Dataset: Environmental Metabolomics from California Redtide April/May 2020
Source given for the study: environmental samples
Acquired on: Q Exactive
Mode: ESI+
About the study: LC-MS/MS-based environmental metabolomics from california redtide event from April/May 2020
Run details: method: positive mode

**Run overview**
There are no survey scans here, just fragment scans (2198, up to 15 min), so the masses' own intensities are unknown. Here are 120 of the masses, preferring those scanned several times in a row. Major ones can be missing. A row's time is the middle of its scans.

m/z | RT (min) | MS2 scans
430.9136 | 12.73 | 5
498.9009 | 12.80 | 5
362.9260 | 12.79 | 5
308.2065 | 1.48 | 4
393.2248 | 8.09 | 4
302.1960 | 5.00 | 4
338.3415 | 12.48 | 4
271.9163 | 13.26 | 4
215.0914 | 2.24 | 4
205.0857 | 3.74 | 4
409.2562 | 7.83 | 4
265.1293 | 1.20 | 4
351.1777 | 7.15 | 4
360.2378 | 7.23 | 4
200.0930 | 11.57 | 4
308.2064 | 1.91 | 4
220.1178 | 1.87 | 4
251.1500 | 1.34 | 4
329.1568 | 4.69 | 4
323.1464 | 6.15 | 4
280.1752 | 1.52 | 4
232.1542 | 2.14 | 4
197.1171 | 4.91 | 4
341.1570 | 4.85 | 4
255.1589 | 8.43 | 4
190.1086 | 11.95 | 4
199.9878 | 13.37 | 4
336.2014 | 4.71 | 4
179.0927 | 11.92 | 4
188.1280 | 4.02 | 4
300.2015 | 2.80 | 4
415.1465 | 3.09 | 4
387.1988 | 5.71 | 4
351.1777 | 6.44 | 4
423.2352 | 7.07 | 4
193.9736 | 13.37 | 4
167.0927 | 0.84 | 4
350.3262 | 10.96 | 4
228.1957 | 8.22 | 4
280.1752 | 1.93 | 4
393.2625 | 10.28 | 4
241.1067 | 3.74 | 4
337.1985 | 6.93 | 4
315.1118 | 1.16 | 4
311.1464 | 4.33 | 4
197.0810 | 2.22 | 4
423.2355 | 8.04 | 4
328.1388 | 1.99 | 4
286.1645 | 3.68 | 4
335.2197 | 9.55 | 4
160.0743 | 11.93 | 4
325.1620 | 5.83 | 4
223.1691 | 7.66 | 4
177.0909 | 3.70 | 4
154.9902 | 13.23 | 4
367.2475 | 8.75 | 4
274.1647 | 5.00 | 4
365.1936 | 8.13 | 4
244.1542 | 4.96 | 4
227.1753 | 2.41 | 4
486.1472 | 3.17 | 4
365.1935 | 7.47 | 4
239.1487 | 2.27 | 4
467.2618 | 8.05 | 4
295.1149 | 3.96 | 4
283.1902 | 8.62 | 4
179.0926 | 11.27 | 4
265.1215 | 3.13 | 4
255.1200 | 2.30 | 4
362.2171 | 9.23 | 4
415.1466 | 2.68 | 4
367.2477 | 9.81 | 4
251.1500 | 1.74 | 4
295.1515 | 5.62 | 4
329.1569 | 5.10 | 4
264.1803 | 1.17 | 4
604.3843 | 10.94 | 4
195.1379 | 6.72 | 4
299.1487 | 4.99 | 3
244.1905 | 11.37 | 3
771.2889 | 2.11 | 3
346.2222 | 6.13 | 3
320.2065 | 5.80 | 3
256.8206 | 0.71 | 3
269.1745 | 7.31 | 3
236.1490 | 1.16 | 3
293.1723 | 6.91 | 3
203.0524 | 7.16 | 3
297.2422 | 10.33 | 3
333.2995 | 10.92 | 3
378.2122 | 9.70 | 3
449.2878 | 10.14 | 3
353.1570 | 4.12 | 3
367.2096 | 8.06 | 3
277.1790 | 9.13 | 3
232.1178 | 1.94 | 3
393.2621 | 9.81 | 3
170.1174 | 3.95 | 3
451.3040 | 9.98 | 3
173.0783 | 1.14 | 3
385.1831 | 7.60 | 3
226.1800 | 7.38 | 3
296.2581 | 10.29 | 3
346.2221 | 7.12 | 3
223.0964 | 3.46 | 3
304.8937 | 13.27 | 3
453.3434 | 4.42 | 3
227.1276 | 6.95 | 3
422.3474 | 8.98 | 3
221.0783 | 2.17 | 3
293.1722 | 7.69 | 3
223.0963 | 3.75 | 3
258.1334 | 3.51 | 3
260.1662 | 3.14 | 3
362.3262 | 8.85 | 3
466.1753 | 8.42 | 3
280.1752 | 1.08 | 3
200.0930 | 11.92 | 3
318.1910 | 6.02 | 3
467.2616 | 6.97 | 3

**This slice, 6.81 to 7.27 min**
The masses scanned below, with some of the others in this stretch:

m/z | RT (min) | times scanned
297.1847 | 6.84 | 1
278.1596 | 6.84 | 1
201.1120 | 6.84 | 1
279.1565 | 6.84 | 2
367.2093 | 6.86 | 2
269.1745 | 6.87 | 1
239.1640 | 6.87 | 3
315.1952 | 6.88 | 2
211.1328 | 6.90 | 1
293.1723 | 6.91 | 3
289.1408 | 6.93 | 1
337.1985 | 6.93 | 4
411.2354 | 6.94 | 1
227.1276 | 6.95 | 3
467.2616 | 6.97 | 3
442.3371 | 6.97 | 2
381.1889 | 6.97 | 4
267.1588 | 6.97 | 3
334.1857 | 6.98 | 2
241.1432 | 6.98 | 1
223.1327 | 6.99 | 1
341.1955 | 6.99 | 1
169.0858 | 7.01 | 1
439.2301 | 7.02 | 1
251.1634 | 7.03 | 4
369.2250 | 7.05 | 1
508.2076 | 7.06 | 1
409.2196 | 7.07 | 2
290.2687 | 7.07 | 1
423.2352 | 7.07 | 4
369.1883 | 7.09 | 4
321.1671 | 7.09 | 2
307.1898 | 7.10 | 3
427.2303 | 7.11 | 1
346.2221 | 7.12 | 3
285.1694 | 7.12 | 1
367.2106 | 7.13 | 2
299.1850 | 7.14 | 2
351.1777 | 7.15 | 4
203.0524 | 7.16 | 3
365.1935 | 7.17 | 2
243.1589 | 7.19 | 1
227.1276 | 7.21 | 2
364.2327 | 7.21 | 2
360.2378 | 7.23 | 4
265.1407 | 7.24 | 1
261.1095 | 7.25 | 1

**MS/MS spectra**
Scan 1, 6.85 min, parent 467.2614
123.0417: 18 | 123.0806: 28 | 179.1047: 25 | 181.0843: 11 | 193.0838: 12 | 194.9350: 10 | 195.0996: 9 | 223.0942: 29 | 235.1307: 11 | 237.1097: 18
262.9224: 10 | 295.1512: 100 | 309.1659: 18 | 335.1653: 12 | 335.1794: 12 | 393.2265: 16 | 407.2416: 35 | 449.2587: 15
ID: Neutral losses: C2H4O2 to 407.2416. No formula scored well. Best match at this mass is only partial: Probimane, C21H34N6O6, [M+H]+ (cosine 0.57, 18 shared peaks).

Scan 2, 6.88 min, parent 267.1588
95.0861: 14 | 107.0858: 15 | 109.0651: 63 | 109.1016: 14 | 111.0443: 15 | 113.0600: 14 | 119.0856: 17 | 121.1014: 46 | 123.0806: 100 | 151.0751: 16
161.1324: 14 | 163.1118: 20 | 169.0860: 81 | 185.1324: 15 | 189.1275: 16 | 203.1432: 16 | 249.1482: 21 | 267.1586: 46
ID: Ion formula C15H23O4+; adduct and structure open. (p = 1.00).
Peaks:
- 95.0861 C7H11+
- 107.0858 C8H11+
- 109.0651 C7H9O+
- 109.1016 C8H13+
- 111.0443 C6H7O2+
- 113.0600 C6H9O2+
- 119.0856 C9H11+
- 151.0751 C9H11O2+
- 161.1324 C12H17+
- 163.1118 C11H15O+
- 169.0860 C9H13O3+ (C6H10O lost)
- 185.1324 C14H17+
- 189.1275 C13H17O+ (C2H6O3 lost)
- 203.1432 C14H19O+ (CH2O2 + H2O lost)
- 249.1482 C15H21O3+ (H2O lost)
- 267.1586 C15H23O4+ (precursor)

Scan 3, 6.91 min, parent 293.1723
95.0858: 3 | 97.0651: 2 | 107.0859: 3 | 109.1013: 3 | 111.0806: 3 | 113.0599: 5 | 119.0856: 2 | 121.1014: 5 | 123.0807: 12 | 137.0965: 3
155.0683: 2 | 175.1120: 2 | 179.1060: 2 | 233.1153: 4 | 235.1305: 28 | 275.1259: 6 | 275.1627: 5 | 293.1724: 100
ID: Tentative composition C15H26NaO4+. (p = 0.65).
Peaks:
- 95.0858 C7H11+
- 97.0651 C6H9O+
- 107.0859 C8H11+
- 109.1013 C8H13+
- 111.0806 C7H11O+
- 113.0599 C6H9O2+
- 119.0856 C9H11+
- 155.0683 C6H12NaO3+
- 175.1120 C12H15O+
- 233.1153 C12H18NaO3+ (C3H8O lost)
- 235.1305 C12H20NaO3+ (C3H6O lost)
- 275.1627 C15H24NaO3+ (H2O lost)
- 293.1724 C15H26NaO4+ (precursor)

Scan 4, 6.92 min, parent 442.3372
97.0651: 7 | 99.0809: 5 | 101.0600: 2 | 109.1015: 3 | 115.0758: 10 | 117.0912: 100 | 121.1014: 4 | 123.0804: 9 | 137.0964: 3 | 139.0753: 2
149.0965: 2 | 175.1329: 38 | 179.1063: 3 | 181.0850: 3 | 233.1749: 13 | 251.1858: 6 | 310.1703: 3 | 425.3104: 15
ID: [M+NH4]+ of C21H44O8; probably PPG (7), CC(O)COC(C)COC(C)COC(C)COC(C)COC(C)COC(C)CO or a near isomer. (p = 0.78). Likely class: Organooxygen compounds.
Chance of each structure for C21H44O8 [M+NH4]+:
- 43% PPG (7), CC(O)COC(C)COC(C)COC(C)COC(C)COC(C)COC(C)CO
- 10% OCCCOCCCOCCCOCCCOCCCOCCCOCCCO
- 7% CC(O)COCC(C)OCC(C)OCC(C)OCC(C)OCC(C)OCC(C)O
- 40% none of these
Peaks:
- 97.0651 C6H9O+
- 99.0809 C6H11O+
- 115.0758 C6H11O2+
- 117.0912 C6H13O2+
- 175.1329 C9H19O3+
- 233.1749 C12H25O4+
- 251.1858 C12H27O5+

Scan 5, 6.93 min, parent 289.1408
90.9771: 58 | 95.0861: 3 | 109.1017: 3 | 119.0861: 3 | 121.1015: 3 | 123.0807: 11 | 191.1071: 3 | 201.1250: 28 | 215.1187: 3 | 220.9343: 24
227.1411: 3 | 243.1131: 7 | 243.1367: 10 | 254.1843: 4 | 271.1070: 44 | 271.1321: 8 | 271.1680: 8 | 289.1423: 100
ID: Ion formula C15H22NaO4+; adduct and structure open. This ion alone may not settle the call.

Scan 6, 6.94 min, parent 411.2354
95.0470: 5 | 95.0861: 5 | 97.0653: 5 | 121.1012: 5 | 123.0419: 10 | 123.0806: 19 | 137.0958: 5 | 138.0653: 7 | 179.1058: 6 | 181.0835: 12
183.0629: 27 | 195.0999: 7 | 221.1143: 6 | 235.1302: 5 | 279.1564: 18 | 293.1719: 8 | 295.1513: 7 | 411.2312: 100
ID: By mass alone: 97.0653 C6H9O+, 95.0861 C7H11+. No formula scored well. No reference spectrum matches.

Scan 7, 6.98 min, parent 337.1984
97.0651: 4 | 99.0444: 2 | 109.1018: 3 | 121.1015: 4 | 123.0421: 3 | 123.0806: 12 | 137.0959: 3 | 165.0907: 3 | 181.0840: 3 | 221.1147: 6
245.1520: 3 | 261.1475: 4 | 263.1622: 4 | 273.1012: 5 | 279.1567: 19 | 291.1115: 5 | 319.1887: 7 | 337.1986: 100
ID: Neutral losses: H2O to 319.1887. By mass alone: 109.1018 C8H13+, 99.0444 C5H7O2+, 97.0651 C6H9O+. Ranked ion formulas (unconfirmed): C17H30NaO5+ 0.15. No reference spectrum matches.

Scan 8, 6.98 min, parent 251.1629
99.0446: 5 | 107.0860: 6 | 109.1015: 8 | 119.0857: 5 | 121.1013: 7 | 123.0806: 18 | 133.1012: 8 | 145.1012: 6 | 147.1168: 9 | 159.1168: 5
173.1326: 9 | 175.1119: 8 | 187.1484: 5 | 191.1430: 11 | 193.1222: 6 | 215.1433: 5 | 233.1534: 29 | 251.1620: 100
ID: Neutral losses: H2O to 233.1534, 2 H2O to 215.1433, C2H4O2 to 191.1430, CH2O2 + H2O to 187.1484. By mass alone: 173.1326 C13H17+, 159.1168 C12H15+, 147.1168 C11H15+, 145.1012 C11H13+, 133.1012 C10H13+, 119.0857 C9H11+, 109.1015 C8H13+, 107.0860 C8H11+, 99.0446 C5H7O2+. No formula scored well. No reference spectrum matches.

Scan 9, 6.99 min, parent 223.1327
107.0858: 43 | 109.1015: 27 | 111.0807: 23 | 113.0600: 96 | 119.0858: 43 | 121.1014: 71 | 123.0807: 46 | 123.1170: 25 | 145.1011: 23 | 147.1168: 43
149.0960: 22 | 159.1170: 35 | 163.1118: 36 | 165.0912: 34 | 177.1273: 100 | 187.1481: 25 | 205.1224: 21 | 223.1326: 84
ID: Ion formula C13H19O3+; adduct and structure open. (p = 1.00).
Peaks:
- 107.0858 C8H11+
- 109.1015 C8H13+
- 111.0807 C7H11O+
- 113.0600 C6H9O2+
- 119.0858 C9H11+
- 123.1170 C9H15+
- 145.1011 C11H13+ (C2H6O3 lost)
- 147.1168 C11H15+ (C2H4O3 lost)
- 149.0960 C10H13O+ (C3H6O2 lost)
- 159.1170 C12H15+ (CH2O2 + H2O lost)
- 163.1118 C11H15O+ (C2H4O2 lost)
- 165.0912 C10H13O2+ (C3H6O lost)
- 177.1273 C12H17O+ (CH2O2 lost)
- 205.1224 C13H17O2+ (H2O lost)
- 223.1326 C13H19O3+ (precursor)

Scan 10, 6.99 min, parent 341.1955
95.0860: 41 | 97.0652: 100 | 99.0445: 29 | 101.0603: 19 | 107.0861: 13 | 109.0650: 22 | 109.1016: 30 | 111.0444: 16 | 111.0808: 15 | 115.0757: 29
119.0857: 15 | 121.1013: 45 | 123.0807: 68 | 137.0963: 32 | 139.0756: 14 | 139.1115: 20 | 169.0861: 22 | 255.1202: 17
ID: Tentative composition C18H29O6+. (p = 0.80).
Peaks:
- 95.0860 C7H11+
- 97.0652 C6H9O+
- 99.0445 C5H7O2+
- 101.0603 C5H9O2+
- 107.0861 C8H11+
- 109.0650 C7H9O+
- 109.1016 C8H13+
- 111.0444 C6H7O2+
- 111.0808 C7H11O+
- 115.0757 C6H11O2+
- 119.0857 C9H11+
- 139.0756 C8H11O2+
- 139.1115 C9H15O+
- 169.0861 C9H13O3+

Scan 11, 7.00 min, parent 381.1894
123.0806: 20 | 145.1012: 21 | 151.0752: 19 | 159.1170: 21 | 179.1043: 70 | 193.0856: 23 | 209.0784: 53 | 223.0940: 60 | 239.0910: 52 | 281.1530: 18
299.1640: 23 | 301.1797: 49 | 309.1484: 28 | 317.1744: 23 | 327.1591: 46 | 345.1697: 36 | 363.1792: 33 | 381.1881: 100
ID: Neutral losses: H2O to 363.1792, 2 H2O to 345.1697, 3 H2O to 327.1591, CH2O2 + H2O to 317.1744. By mass alone: 159.1170 C12H15+, 145.1012 C11H13+. No formula scored well. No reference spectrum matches.

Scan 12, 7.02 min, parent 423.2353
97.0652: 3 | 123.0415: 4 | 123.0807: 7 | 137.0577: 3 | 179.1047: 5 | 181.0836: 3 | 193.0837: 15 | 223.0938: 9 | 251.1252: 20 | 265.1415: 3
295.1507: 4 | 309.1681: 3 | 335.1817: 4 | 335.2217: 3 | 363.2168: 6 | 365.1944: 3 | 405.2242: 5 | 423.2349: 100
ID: C21H36NaO7+; most likely C21H36O7 as [M+Na]+. No structure assigned. (p = 0.84).
Peaks:
- 97.0652 C6H9O+
- 123.0415 C5H8NaO2+
- 137.0577 C6H10NaO2+
- 179.1047 C9H16NaO2+
- 181.0836 C8H14NaO3+
- 193.0837 C9H14NaO3+
- 223.0938 C10H16NaO4+
- 251.1252 C12H20NaO4+
- 265.1415 C13H22NaO4+
- 309.1681 C15H26NaO5+
- 335.2217 C20H31O4+
- 363.2168 C21H31O5+
- 365.1944 C18H30NaO6+ (C3H6O lost)
- 423.2349 C21H36NaO7+ (precursor)

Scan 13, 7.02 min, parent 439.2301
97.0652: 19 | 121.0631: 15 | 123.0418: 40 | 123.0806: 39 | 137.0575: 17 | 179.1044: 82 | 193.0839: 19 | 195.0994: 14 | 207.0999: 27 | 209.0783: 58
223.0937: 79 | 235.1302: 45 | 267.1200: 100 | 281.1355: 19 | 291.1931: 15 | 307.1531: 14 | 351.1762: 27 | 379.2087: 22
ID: C21H36NaO8+; most likely C21H36O8 as [M+Na]+. No structure assigned. (p = 0.90).
Peaks:
- 97.0652 C6H9O+
- 121.0631 C6H10NaO+
- 123.0418 C5H8NaO2+
- 137.0575 C6H10NaO2+
- 179.1044 C9H16NaO2+
- 193.0839 C9H14NaO3+
- 195.0994 C9H16NaO3+
- 207.0999 C10H16NaO3+
- 209.0783 C9H14NaO4+
- 223.0937 C10H16NaO4+
- 235.1302 C12H20NaO3+
- 267.1200 C12H20NaO5+
- 291.1931 C16H28NaO3+
- 307.1531 C15H24NaO5+

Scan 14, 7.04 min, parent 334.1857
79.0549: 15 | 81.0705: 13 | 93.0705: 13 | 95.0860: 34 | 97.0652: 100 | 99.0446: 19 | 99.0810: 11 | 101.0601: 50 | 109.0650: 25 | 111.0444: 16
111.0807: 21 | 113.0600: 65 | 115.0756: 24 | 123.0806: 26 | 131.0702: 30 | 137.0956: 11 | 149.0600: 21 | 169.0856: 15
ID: C15H28NO7+; most likely C15H24O7 as [M+NH4]+. No structure assigned. (p = 0.88).
Chance of each structure for C15H24O7 [M+NH4]+:
- 11% CC1(C)OCC(C2OC(C)(C)OC2C2OC(C)(C)OC2=O)O1
- 89% none of these
Peaks:
- 79.0549 C6H7+
- 81.0705 C6H9+
- 93.0705 C7H9+
- 95.0860 C7H11+
- 97.0652 C6H9O+
- 99.0446 C5H7O2+
- 99.0810 C6H11O+
- 101.0601 C5H9O2+
- 109.0650 C7H9O+
- 111.0444 C6H7O2+
- 111.0807 C7H11O+
- 113.0600 C6H9O2+
- 115.0756 C6H11O2+
- 131.0702 C6H11O3+
- 149.0600 C9H9O2+
- 169.0856 C9H13O3+

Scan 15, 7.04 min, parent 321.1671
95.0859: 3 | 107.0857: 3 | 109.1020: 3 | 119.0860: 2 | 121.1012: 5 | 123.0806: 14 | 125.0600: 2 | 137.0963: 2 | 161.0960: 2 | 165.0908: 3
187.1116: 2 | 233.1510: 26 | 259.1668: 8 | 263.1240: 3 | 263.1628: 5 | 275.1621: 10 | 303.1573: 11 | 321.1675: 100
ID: C16H26NaO5+; most likely C16H26O5 as [M+Na]+. No structure assigned. (p = 0.92).
Chance of each structure for C16H26O5 [M+Na]+:
- 13% CC1CCC2(C)C(C)C(O)OC3OC4(C)CCC1C32OO4
- 7% CC1CCC2C(C)C(O)OC3OC4(C)CCC1C32COO4
- 3% CC1CCC2C(C)C(O)OC3OC4(C)CCCC1C32OO4
- 77% none of these
Peaks:
- 95.0859 C7H11+
- 107.0857 C8H11+
- 109.1020 C8H13+
- 119.0860 C9H11+
- 125.0600 C7H9O2+
- 161.0960 C11H13O+
- 165.0908 C10H13O2+
- 187.1116 C13H15O+
- 233.1510 C13H22NaO2+ (C3H4O3 lost)
- 259.1668 C15H24NaO2+ (CH2O3 lost)
- 263.1628 C14H24NaO3+ (C2H2O2 lost)
- 275.1621 C15H24NaO3+ (CH2O2 lost)
- 303.1573 C16H24NaO4+ (H2O lost)
- 321.1675 C16H26NaO5+ (precursor)

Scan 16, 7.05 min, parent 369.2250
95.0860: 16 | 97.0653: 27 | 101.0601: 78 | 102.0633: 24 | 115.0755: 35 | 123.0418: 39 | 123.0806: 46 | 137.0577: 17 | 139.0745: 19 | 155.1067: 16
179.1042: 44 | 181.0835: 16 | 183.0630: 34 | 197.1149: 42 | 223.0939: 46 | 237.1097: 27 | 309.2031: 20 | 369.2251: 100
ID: By mass alone: 155.1067 C9H15O2+, 115.0755 C6H11O2+, 101.0601 C5H9O2+, 97.0653 C6H9O+, 95.0860 C7H11+. No formula scored well. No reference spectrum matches.

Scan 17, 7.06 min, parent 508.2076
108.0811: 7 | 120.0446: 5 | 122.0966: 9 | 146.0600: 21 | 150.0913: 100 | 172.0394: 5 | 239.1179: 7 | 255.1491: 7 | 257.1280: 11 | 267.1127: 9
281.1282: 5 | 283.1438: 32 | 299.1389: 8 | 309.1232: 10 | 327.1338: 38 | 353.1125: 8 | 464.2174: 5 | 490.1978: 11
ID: C27H30N3O7+; most likely C27H29N3O7 as [M+H]+. No structure assigned. (p = 0.96). Likely class: Tetrapyrroles and derivatives.
Peaks:
- 108.0811 C7H10N+
- 120.0446 C7H6NO+
- 122.0966 C8H12N+
- 146.0600 C9H8NO+
- 150.0913 C9H12NO+
- 172.0394 C10H6NO2+
- 239.1179 C15H15N2O+
- 255.1491 C16H19N2O+
- 257.1280 C15H17N2O2+
- 267.1127 C16H15N2O2+
- 281.1282 C17H17N2O2+
- 283.1438 C17H19N2O2+
- 299.1389 C17H19N2O3+
- 309.1232 C18H17N2O3+
- 327.1338 C18H19N2O4+
- 490.1978 C27H28N3O6+ (H2O lost)

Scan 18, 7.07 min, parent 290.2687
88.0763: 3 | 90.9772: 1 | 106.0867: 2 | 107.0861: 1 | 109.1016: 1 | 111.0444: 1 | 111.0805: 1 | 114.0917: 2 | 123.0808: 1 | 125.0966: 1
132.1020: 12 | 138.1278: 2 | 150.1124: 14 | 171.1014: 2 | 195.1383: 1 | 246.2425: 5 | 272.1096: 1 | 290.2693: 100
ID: C16H36NO3+; most likely C16H36NO3 as [M]+. No structure assigned. (p = 0.87).
Chance of each structure for C16H36NO3 [M]+:
- 50% decyl-tris(2-hydroxyethyl)azanium, CCCCCCCCCC[N+](CCO)(CCO)CCO
- 50% none of these
Peaks:
- 88.0763 C4H10NO+
- 106.0867 C4H12NO2+
- 107.0861 C8H11+
- 109.1016 C8H13+
- 111.0805 C7H11O+
- 114.0917 C6H12NO+
- 125.0966 C8H13O+
- 132.1020 C6H14NO2+
- 138.1278 C9H16N+
- 150.1124 C6H16NO3+
- 246.2425 C14H32NO2+ (C2H4O lost)
- 290.2693 C16H36NO3+ (precursor)

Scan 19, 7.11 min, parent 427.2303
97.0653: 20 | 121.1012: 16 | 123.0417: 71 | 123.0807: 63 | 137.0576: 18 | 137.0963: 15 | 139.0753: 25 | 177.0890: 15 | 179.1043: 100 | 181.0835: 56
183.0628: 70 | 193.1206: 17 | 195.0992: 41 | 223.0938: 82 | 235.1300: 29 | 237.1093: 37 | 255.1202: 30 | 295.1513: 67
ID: By mass alone: 97.0653 C6H9O+. No formula scored well. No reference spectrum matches.

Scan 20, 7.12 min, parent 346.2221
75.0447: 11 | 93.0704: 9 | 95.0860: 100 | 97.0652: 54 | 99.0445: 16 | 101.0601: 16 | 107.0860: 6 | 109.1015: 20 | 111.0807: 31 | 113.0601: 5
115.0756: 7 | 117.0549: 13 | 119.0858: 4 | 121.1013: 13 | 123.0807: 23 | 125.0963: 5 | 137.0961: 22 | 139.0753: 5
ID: C17H32NO6+; most likely C17H28O6 as [M+NH4]+. No structure assigned. (p = 0.83).
Peaks:
- 75.0447 C3H7O2+
- 93.0704 C7H9+
- 95.0860 C7H11+
- 97.0652 C6H9O+
- 99.0445 C5H7O2+
- 101.0601 C5H9O2+
- 107.0860 C8H11+
- 109.1015 C8H13+
- 111.0807 C7H11O+
- 113.0601 C6H9O2+
- 115.0756 C6H11O2+
- 117.0549 C5H9O3+
- 119.0858 C9H11+
- 125.0963 C8H13O+
- 139.0753 C8H11O2+

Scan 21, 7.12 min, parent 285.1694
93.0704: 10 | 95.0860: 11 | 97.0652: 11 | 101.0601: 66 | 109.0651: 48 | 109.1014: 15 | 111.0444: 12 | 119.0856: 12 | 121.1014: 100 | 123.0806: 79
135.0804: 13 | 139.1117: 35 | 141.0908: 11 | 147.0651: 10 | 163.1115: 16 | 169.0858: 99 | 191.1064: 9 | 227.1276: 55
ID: C15H25O5+; most likely C15H24O5 as [M+H]+. No structure assigned. (p = 0.83).
Peaks:
- 93.0704 C7H9+
- 95.0860 C7H11+
- 97.0652 C6H9O+
- 101.0601 C5H9O2+
- 109.0651 C7H9O+
- 109.1014 C8H13+
- 111.0444 C6H7O2+
- 119.0856 C9H11+
- 135.0804 C9H11O+
- 139.1117 C9H15O+
- 141.0908 C8H13O2+
- 147.0651 C6H11O4+
- 163.1115 C11H15O+
- 169.0858 C9H13O3+
- 191.1064 C12H15O2+
- 227.1276 C12H19O4+ (C3H6O lost)

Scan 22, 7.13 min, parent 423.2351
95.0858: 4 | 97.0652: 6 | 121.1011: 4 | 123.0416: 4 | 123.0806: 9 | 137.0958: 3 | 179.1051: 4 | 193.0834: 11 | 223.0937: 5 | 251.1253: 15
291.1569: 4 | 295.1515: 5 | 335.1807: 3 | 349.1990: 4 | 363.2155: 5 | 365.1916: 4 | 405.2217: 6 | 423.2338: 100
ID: C21H36NaO7+; most likely C21H36O7 as [M+Na]+. No structure assigned. (p = 0.83).
Peaks:
- 95.0858 C7H11+
- 97.0652 C6H9O+
- 123.0416 C5H8NaO2+
- 179.1051 C9H16NaO2+
- 193.0834 C9H14NaO3+
- 223.0937 C10H16NaO4+
- 251.1253 C12H20NaO4+
- 291.1569 C15H24NaO4+
- 295.1515 C14H24NaO5+
- 349.1990 C18H30NaO5+ (C3H6O2 lost)
- 363.2155 C19H32NaO5+ (C2H4O2 lost)
- 423.2338 C21H36NaO7+ (precursor)

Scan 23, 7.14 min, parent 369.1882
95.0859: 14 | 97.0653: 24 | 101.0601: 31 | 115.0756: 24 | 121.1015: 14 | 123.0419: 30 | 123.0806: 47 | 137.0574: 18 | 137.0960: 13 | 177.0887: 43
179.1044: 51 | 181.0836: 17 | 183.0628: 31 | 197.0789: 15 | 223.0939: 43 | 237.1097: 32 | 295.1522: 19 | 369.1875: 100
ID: C17H30NaO7+; most likely C17H30O7 as [M+Na]+. No structure assigned. (p = 0.88).
Peaks:
- 95.0859 C7H11+
- 97.0653 C6H9O+
- 101.0601 C5H9O2+
- 115.0756 C6H11O2+
- 123.0419 C5H8NaO2+
- 137.0574 C6H10NaO2+
- 177.0887 C9H14NaO2+
- 179.1044 C9H16NaO2+
- 181.0836 C8H14NaO3+
- 183.0628 C7H12NaO4+
- 197.0789 C8H14NaO4+
- 223.0939 C10H16NaO4+
- 237.1097 C11H18NaO4+
- 295.1522 C14H24NaO5+ (C3H6O2 lost)
- 369.1875 C17H30NaO7+ (precursor)

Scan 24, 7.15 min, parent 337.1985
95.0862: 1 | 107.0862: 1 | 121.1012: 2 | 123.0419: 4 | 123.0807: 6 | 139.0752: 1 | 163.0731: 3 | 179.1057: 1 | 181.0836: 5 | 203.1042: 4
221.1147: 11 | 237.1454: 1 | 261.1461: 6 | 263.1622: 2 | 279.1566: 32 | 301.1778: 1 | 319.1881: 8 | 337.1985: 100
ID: Neutral losses: H2O to 319.1881. Ranked ion formulas (unconfirmed): C17H30NaO5+ 0.13. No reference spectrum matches.

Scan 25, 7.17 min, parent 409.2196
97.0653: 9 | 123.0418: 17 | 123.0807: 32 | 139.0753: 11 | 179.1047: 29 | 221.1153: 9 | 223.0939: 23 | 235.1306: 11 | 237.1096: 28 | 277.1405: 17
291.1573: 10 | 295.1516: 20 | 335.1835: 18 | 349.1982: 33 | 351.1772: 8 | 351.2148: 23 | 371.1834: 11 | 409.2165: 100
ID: By mass alone: 97.0653 C6H9O+. No formula scored well. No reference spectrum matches.

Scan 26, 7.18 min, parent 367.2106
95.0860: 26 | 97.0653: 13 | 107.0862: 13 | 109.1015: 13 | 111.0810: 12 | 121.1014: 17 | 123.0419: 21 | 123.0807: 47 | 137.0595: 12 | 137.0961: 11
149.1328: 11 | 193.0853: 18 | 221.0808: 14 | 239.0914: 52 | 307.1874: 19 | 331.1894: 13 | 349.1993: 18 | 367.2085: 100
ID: Neutral losses: 2 H2O to 331.1894. Ranked ion formulas (unconfirmed): C20H31O6+ 0.60. Assuming C20H31O6+: fragment formulas: 239.0914 C12H15O5+, 221.0808 C12H13O4+, 149.1328 C11H17+, 137.0595 C8H9O2+, 111.0810 C7H11O+, 109.1015 C8H13+, 107.0862 C8H11+, 97.0653 C6H9O+, 95.0860 C7H11+. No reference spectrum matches.

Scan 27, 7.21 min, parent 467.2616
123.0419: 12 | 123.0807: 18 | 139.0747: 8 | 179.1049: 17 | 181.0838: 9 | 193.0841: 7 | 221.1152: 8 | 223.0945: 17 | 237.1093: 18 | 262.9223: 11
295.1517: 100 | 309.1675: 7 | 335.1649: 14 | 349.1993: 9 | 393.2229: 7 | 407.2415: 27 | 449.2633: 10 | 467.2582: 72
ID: Neutral losses: C2H4O2 to 407.2415. No formula scored well. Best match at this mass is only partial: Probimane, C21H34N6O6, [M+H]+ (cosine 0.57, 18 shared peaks).

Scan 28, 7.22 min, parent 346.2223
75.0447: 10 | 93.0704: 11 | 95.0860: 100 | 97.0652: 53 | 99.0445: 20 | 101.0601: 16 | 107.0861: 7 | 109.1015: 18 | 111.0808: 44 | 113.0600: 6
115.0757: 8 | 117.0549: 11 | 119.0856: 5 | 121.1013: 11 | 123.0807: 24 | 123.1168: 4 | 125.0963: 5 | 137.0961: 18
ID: C17H32NO6+; most likely C17H28O6 as [M+NH4]+. No structure assigned. (p = 0.83).
Peaks:
- 75.0447 C3H7O2+
- 93.0704 C7H9+
- 95.0860 C7H11+
- 97.0652 C6H9O+
- 99.0445 C5H7O2+
- 101.0601 C5H9O2+
- 107.0861 C8H11+
- 109.1015 C8H13+
- 111.0808 C7H11O+
- 113.0600 C6H9O2+
- 115.0757 C6H11O2+
- 117.0549 C5H9O3+
- 119.0856 C9H11+
- 123.1168 C9H15+
- 125.0963 C8H13O+

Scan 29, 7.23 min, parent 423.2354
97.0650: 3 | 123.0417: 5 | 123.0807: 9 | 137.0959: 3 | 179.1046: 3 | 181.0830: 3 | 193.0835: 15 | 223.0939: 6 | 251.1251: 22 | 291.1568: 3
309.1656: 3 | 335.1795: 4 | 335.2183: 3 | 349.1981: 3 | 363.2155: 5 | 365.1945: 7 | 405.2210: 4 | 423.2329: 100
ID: Neutral losses: C2H4O2 to 363.2155. By mass alone: 97.0650 C6H9O+. No formula scored well. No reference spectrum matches.

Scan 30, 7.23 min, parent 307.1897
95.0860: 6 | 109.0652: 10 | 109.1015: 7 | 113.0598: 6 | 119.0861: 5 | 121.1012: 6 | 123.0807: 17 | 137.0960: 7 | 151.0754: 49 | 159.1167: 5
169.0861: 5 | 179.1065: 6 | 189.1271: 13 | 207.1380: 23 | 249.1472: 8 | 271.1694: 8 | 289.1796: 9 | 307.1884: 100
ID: Neutral losses: H2O to 289.1796, 2 H2O to 271.1694. Ranked ion formulas (unconfirmed): C18H27O4+ 0.89. Assuming C18H27O4+: peaks explained: 289.1796 C18H25O3+, 271.1694 C18H23O2+, 207.1380 C13H19O2+, 189.1271 C13H17O+, 179.1065 C11H15O2+, 169.0861 C9H13O3+, 159.1167 C12H15+, 151.0754 C9H11O2+, 119.0861 C9H11+, 113.0598 C6H9O2+, 109.1015 C8H13+, 109.0652 C7H9O+, 95.0860 C7H11+. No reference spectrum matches. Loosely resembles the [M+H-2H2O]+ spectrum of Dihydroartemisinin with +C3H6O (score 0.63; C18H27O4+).

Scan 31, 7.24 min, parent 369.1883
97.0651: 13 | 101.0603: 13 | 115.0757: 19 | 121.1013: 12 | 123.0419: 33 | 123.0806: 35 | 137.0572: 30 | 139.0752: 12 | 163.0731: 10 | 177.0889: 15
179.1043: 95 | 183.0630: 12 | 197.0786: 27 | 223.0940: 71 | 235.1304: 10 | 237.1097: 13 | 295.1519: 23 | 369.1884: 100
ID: C17H30NaO7+; most likely C17H30O7 as [M+Na]+. No structure assigned. (p = 0.88).
Peaks:
- 97.0651 C6H9O+
- 101.0603 C5H9O2+
- 115.0757 C6H11O2+
- 123.0419 C5H8NaO2+
- 137.0572 C6H10NaO2+
- 139.0752 C8H11O2+
- 163.0731 C8H12NaO2+
- 177.0889 C9H14NaO2+
- 179.1043 C9H16NaO2+
- 183.0630 C7H12NaO4+
- 197.0786 C8H14NaO4+
- 223.0940 C10H16NaO4+
- 235.1304 C12H20NaO3+
- 237.1097 C11H18NaO4+
- 295.1519 C14H24NaO5+ (C3H6O2 lost)
- 369.1884 C17H30NaO7+ (precursor)

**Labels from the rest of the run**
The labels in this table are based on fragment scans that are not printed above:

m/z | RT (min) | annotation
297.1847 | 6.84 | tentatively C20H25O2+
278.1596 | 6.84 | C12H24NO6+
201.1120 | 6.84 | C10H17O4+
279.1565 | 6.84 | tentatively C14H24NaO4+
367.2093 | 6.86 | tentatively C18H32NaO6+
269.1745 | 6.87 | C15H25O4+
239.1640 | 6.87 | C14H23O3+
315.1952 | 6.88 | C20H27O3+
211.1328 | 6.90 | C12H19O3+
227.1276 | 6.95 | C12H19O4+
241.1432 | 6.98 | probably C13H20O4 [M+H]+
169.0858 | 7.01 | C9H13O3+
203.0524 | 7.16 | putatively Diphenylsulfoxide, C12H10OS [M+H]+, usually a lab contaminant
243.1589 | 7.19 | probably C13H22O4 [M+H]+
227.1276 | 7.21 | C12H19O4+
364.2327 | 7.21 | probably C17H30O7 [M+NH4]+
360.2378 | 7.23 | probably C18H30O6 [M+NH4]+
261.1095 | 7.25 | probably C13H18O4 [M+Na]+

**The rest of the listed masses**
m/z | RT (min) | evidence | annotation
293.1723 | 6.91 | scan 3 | tentatively C15H26NaO4+
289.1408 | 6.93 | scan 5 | probably C15H22NaO4+
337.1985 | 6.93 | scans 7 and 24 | unlabelled
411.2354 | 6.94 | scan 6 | unlabelled
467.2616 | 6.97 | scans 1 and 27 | unlabelled
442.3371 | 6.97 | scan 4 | likely PPG (7) or an isomer, C21H44O8 [M+NH4]+, usually a lab contaminant
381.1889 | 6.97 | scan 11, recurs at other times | unlabelled (perhaps background, or a peak's tail)
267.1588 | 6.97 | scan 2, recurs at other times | C15H23O4+ (perhaps background, or a peak's tail)
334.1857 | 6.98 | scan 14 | probably C15H24O7 [M+NH4]+
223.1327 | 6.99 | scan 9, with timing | probably [M+H-H2O]+ of the molecule that gives 241.1432 (C13H20O4)
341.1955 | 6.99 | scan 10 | tentatively C18H29O6+
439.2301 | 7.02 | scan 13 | probably C21H36O8 [M+Na]+
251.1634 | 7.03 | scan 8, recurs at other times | unlabelled (perhaps background, or a peak's tail)
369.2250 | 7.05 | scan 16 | unlabelled
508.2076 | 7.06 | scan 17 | probably C27H29N3O7 [M+H]+
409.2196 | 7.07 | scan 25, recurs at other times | unlabelled (perhaps background, or a peak's tail)
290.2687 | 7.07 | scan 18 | probably C16H36NO3 [M]+
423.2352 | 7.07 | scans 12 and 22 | probably C21H36O7 [M+Na]+
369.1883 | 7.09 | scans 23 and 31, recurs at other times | probably C17H30O7 [M+Na]+ (perhaps background, or a peak's tail)
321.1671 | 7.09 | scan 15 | probably C16H26O5 [M+Na]+
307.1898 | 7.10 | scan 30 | unlabelled
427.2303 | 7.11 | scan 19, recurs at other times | unlabelled (perhaps background, or a peak's tail)
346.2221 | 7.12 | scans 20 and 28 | probably C17H28O6 [M+NH4]+
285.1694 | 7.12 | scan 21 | probably C15H24O5 [M+H]+
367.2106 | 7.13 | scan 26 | unlabelled
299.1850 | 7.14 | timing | probably [M+H]+ of the molecule that gives 321.1671 (C16H26O5)
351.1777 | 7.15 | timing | probably [M+Na]+ of the molecule that gives 346.2221 (C17H28O6)
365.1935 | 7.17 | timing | probably [M+Na]+ of the molecule that gives 360.2378 (C18H30O6)
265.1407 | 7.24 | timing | probably [M+Na]+ of the molecule that gives 243.1589 (C13H22O4)

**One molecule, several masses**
- At 6.98 min, 2 masses probably come from one molecule, C13H20O4: 241.1432 [M+H]+ and 223.1327 [M+H-H2O]+.
- At 7.09 min, 2 masses probably come from one molecule, C16H26O5: 321.1671 [M+Na]+ and 299.1850 [M+H]+.
- At 7.12 min, 2 masses probably come from one molecule, C17H28O6: 346.2221 [M+NH4]+ and 351.1777 [M+Na]+.
- At 7.19 min, 2 masses probably come from one molecule, C13H22O4: 243.1589 [M+H]+ and 265.1407 [M+Na]+.
- At 7.23 min, 2 masses probably come from one molecule, C18H30O6: 360.2378 [M+NH4]+ and 365.1935 [M+Na]+.